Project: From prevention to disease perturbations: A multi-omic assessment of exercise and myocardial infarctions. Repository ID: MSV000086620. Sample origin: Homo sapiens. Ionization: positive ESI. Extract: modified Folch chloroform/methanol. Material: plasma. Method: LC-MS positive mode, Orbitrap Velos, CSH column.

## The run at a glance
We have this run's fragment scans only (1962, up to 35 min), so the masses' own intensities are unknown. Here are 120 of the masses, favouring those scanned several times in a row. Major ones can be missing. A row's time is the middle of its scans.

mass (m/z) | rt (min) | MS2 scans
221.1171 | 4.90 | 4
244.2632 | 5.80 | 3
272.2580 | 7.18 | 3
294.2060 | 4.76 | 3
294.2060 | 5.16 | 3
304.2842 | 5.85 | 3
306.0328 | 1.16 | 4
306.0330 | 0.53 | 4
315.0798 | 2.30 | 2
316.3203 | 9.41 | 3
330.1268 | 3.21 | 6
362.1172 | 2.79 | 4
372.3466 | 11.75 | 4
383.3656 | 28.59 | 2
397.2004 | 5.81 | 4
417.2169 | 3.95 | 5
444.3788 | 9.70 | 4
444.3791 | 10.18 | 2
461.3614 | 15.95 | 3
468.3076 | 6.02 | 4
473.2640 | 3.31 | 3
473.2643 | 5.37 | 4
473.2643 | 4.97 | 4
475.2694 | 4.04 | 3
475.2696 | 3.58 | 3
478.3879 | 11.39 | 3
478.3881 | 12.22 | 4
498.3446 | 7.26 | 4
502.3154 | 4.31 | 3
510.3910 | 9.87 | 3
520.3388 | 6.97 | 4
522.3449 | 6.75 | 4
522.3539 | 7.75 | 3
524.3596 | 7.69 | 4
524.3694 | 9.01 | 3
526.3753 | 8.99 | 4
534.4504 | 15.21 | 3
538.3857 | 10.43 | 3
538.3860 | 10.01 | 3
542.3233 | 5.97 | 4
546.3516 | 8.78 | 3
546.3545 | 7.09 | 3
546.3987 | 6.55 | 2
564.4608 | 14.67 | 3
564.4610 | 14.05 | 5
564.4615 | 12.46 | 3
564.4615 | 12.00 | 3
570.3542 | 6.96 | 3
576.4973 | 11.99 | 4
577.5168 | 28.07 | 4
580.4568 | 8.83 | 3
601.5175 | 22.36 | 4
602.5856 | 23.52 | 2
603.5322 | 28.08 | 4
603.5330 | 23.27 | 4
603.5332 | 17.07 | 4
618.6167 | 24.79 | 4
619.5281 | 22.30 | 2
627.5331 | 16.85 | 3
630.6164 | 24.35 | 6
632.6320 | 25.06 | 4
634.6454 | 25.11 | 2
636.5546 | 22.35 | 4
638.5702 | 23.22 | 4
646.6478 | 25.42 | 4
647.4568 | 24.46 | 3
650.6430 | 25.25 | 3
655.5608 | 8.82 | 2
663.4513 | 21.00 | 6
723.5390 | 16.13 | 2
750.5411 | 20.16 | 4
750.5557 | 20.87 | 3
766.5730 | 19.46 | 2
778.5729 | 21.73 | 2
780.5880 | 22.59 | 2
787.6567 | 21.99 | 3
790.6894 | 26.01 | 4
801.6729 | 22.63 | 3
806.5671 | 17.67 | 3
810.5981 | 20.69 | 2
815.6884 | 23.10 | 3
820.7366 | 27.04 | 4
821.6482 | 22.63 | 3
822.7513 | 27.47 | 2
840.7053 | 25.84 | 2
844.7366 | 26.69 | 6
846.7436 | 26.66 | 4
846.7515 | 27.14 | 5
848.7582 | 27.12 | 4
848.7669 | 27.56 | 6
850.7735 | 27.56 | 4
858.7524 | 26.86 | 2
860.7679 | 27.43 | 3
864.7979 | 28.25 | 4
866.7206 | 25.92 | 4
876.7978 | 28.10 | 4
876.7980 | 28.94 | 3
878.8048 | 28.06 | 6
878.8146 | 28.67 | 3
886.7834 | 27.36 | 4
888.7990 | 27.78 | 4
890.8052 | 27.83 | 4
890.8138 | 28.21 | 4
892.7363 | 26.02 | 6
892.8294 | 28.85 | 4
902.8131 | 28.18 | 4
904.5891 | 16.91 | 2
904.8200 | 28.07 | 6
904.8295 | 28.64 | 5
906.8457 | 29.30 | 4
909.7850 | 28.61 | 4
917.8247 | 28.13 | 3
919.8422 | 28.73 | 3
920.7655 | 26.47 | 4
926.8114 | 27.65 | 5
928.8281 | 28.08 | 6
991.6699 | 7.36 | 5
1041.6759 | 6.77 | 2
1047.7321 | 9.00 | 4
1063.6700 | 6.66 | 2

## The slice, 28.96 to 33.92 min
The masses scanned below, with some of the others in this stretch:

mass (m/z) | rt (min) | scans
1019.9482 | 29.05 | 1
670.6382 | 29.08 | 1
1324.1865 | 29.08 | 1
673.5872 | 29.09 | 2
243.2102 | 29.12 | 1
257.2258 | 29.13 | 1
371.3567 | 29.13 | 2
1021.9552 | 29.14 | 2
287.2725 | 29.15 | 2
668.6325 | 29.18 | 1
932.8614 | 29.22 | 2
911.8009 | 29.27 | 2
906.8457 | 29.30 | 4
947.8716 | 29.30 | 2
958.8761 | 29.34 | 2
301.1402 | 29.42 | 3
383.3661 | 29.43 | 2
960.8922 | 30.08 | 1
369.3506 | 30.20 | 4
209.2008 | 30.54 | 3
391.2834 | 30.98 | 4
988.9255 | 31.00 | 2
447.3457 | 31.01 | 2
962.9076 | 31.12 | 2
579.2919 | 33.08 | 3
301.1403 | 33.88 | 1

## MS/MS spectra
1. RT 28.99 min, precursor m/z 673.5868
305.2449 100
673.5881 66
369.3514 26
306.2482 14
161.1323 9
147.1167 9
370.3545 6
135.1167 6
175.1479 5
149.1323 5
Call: C45H78NaO2+; most likely C45H78O2 as [M+Na]+. No structure assigned. Likely class: Steroids and steroid derivatives.
Peak assignments:
  m/z 673.5881 C45H78NaO2+ (precursor)
  m/z 369.3514 C27H45+
  m/z 305.2449 C18H34NaO2+
  m/z 175.1479 C13H19+
  m/z 161.1323 C12H17+
  m/z 149.1323 C11H17+
  m/z 147.1167 C11H15+
  m/z 135.1167 C10H15+

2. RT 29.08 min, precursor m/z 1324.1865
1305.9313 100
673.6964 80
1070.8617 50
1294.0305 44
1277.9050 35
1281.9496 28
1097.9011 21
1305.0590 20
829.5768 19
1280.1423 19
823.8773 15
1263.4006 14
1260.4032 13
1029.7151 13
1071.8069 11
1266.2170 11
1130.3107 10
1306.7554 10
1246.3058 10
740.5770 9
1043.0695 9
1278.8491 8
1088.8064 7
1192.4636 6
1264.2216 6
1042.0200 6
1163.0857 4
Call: Ion formula probably C90H156NaO4+. Another ion of the same compound would help confirm this.

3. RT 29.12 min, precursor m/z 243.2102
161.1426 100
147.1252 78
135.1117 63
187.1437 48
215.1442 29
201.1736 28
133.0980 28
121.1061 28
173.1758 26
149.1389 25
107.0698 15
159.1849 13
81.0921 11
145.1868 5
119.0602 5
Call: Ion formula C18H27+; adduct and structure open. This scan alone may not settle the call. Much of the strong signal is not assigned to this ion.

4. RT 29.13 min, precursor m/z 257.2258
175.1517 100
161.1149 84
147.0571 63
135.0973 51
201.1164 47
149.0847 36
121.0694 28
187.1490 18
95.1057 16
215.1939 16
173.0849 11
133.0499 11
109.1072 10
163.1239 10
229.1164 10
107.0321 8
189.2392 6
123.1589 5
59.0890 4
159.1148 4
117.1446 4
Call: Ion formula C19H29+; adduct and structure open. This scan alone may not settle the call. Much of the strong signal is not assigned to this ion.

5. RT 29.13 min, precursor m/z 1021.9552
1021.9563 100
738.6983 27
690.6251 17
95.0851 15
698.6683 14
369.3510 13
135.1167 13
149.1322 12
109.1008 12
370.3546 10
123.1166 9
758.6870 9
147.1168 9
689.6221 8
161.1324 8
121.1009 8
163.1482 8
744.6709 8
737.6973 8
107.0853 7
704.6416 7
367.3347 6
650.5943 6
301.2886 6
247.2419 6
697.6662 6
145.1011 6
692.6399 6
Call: Ion formula probably C72H123O2+. What was isolated is the M+2 isotope of that ion.

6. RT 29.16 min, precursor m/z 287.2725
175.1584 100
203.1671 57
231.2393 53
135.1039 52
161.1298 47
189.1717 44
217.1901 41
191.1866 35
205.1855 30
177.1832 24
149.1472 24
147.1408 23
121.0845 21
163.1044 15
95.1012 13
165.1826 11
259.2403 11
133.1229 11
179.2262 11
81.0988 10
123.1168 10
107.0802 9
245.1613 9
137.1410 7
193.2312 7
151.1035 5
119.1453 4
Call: Ion formula C21H35+; adduct and structure open. This scan alone may not settle the call. Much of the strong signal is not assigned to this ion.

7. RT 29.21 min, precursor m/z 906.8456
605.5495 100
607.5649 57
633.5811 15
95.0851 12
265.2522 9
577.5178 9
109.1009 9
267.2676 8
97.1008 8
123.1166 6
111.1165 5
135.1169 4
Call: Level 3: TG 54:1 | C57H108O6 | [M+NH4]+.
Peak assignments:
  m/z 633.5811 C41H77O4+
  m/z 607.5649 C39H75O4+
  m/z 605.5495 C39H73O4+
  m/z 577.5178 C37H69O4+
  m/z 267.2676 C18H35O+
  m/z 265.2522 C18H33O+
  m/z 135.1169 C10H15+
  m/z 123.1166 C9H15+
  m/z 111.1165 C8H15+
  m/z 109.1009 C8H13+
  m/z 97.1008 C7H13+
  m/z 95.0851 C7H11+

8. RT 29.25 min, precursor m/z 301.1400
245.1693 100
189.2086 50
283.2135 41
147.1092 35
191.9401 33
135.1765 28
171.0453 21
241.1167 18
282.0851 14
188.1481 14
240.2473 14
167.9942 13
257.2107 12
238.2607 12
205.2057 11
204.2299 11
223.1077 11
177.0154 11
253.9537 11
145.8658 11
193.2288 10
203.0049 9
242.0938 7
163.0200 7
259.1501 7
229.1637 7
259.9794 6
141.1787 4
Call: Ion formula probably C16H22NaO4+. This scan alone may not settle the call.

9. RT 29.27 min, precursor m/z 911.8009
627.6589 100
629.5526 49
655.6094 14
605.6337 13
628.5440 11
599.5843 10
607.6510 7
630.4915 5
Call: Appears at about the same time as scan 7, and the two masses fit one molecule, C57H108O6, as [M+NH4]+ there and [M+Na]+ here. The ion is then C57H108NaO6+.

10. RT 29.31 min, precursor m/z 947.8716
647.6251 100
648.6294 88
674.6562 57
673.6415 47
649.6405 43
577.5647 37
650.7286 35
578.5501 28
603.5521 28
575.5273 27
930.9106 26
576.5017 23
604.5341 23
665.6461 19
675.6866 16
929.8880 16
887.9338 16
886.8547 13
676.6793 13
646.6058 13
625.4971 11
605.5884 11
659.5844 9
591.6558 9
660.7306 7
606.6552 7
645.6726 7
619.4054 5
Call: Ion formula probably C59H115N2O6+. This scan alone may not settle the call.

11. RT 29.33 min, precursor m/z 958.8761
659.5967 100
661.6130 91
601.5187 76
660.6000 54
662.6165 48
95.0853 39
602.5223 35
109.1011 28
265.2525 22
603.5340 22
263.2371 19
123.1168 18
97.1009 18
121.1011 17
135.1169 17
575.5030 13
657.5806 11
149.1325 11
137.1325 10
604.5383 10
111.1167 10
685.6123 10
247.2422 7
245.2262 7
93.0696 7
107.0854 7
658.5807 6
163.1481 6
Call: [M+NH4]+ of TG 58:3, C61H112O6 (rule-based lipid annotation).
Peak assignments:
  m/z 685.6123 C45H81O4+
  m/z 661.6130 C43H81O4+
  m/z 659.5967 C43H79O4+
  m/z 657.5806 C43H77O4+
  m/z 603.5340 C39H71O4+
  m/z 601.5187 C39H69O4+
  m/z 575.5030 C37H67O4+
  m/z 265.2525 C18H33O+
  m/z 263.2371 C18H31O+
  m/z 247.2422 C18H31+
  m/z 245.2262 C18H29+
  m/z 163.1481 C12H19+
  m/z 149.1325 C11H17+
  m/z 137.1325 C10H17+
  m/z 135.1169 C10H15+
  m/z 123.1168 C9H15+
  m/z 121.1011 C9H13+
  m/z 111.1167 C8H15+
  m/z 109.1011 C8H13+
  m/z 107.0854 C8H11+
  m/z 97.1009 C7H13+
  m/z 95.0853 C7H11+
  m/z 93.0696 C7H9+

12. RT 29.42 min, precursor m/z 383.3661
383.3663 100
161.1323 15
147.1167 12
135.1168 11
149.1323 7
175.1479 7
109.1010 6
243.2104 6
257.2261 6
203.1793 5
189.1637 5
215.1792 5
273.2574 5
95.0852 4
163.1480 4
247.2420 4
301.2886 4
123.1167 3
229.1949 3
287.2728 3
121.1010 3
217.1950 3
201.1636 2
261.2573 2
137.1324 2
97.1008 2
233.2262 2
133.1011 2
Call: Ion formula C28H47+; adduct and structure open.
Peak assignments:
  m/z 383.3663 C28H47+ (precursor)
  m/z 301.2886 C22H37+ (C6H10 lost)
  m/z 287.2728 C21H35+ (C7H12 lost)
  m/z 273.2574 C20H33+
  m/z 261.2573 C19H33+
  m/z 257.2261 C19H29+
  m/z 247.2420 C18H31+
  m/z 243.2104 C18H27+
  m/z 233.2262 C17H29+
  m/z 229.1949 C17H25+
  m/z 217.1950 C16H25+
  m/z 215.1792 C16H23+
  m/z 203.1793 C15H23+
  m/z 201.1636 C15H21+
  m/z 189.1637 C14H21+
  m/z 175.1479 C13H19+
  m/z 163.1480 C12H19+
  m/z 161.1323 C12H17+
  m/z 149.1323 C11H17+
  m/z 147.1167 C11H15+
  m/z 137.1324 C10H17+
  m/z 135.1168 C10H15+
  m/z 133.1011 C10H13+
  m/z 123.1167 C9H15+
  m/z 121.1010 C9H13+
  m/z 109.1010 C8H13+
  m/z 97.1008 C7H13+
  m/z 95.0852 C7H11+

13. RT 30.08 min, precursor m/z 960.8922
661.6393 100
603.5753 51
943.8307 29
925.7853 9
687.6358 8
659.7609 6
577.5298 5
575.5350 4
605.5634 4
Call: Ion formula probably C61H118NO6+.

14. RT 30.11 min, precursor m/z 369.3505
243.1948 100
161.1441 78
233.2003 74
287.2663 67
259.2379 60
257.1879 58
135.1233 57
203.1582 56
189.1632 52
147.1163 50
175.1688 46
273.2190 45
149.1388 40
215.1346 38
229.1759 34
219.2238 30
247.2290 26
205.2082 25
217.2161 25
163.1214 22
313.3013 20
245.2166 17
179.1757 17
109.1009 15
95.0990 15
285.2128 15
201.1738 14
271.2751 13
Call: Ion formula C27H45+; adduct and structure open. This scan alone may not settle the call. Much of the strong signal is not assigned to this ion.

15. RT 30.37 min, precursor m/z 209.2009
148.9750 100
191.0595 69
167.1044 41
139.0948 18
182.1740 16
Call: Reads as siloxane background ion. This scan alone may not settle the call.

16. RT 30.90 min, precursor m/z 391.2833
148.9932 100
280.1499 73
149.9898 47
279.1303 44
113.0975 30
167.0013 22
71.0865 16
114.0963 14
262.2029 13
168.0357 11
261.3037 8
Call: Ion formula probably C24H39O4+. This scan alone may not settle the call. Much of the strong signal is not assigned to this ion.

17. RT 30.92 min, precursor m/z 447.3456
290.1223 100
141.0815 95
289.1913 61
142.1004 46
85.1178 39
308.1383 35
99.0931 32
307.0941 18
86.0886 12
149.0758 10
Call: Ion formula probably C28H47O4+. This scan alone may not settle the call. Much of the strong signal is not assigned to this ion.

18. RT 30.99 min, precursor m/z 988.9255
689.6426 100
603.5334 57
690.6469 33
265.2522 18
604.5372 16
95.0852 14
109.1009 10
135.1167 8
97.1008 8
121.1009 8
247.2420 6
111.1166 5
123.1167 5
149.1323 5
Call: Level 3: TG 60:2 | C63H118O6 | [M+NH4]+.
Peak assignments:
  m/z 689.6426 C45H85O4+
  m/z 603.5334 C39H71O4+
  m/z 265.2522 C18H33O+
  m/z 247.2420 C18H31+
  m/z 149.1323 C11H17+
  m/z 135.1167 C10H15+
  m/z 123.1167 C9H15+
  m/z 121.1009 C9H13+
  m/z 111.1166 C8H15+
  m/z 109.1009 C8H13+
  m/z 97.1008 C7H13+
  m/z 95.0852 C7H11+

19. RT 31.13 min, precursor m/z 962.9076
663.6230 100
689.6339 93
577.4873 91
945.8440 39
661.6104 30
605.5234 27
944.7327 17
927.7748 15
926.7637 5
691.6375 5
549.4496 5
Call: Ion formula C61H120NO6+; adduct and structure open.

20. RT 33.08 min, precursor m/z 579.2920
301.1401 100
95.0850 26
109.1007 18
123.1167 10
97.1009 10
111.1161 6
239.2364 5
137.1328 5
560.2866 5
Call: Ion formula probably C32H44NaO8+.
Peak assignments:
  m/z 301.1401 C16H22NaO4+
  m/z 239.2364 C16H31O+
  m/z 137.1328 C10H17+
  m/z 123.1167 C9H15+
  m/z 111.1161 C8H15+
  m/z 109.1007 C8H13+
  m/z 97.1009 C7H13+
  m/z 95.0850 C7H11+

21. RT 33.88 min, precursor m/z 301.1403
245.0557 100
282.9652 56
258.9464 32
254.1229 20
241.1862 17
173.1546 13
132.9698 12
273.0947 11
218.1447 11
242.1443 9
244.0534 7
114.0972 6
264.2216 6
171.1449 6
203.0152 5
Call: Ion formula probably C16H22NaO4+. This scan alone may not settle the call.

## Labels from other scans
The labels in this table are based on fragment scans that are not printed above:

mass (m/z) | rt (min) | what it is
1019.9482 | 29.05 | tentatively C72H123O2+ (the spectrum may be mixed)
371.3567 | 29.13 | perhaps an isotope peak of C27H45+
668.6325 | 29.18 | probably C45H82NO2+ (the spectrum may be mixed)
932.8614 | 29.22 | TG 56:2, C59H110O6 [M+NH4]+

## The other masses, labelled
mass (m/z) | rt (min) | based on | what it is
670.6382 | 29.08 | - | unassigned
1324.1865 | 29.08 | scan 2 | tentatively C90H156NaO4+
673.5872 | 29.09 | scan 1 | probably C45H78O2 [M+Na]+
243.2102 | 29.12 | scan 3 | probably C18H27+ (the spectrum may be mixed)
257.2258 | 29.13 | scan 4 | probably C19H29+ (the spectrum may be mixed)
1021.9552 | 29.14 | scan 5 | perhaps an isotope peak of C72H123O2+
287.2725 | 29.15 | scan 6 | probably C21H35+ (the spectrum may be mixed)
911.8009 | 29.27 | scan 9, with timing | probably [M+Na]+ of the molecule that gives 906.8457 (TG 54:1)
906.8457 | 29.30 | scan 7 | TG 54:1, C57H108O6 [M+NH4]+
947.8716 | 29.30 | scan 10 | tentatively C59H115N2O6+
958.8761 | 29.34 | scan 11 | TG 58:3, C61H112O6 [M+NH4]+
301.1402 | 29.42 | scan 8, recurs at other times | tentatively C16H22NaO4+ (perhaps background, or a peak's tail)
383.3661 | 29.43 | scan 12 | C28H47+
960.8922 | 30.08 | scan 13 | tentatively C61H118NO6+
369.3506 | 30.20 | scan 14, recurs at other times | probably C27H45+ (the spectrum may be mixed) (perhaps background, or a peak's tail)
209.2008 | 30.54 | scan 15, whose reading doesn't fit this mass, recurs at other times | unassigned (perhaps background, or a peak's tail)
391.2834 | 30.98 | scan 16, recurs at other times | tentatively C24H39O4+ (the spectrum may be mixed) (perhaps background, or a peak's tail)
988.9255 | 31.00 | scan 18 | TG 60:2, C63H118O6 [M+NH4]+
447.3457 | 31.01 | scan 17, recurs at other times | tentatively C28H47O4+ (the spectrum may be mixed) (perhaps background, or a peak's tail)
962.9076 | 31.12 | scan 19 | probably C61H120NO6+
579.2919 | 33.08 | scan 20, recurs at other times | tentatively C32H44NaO8+ (perhaps background, or a peak's tail)
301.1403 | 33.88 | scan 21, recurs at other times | tentatively C16H22NaO4+ (perhaps background, or a peak's tail)

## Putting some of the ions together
- At 29.30 min, 2 masses probably come from one molecule, TG 54:1 (C57H108O6): 906.8457 [M+NH4]+ and 911.8009 [M+Na]+.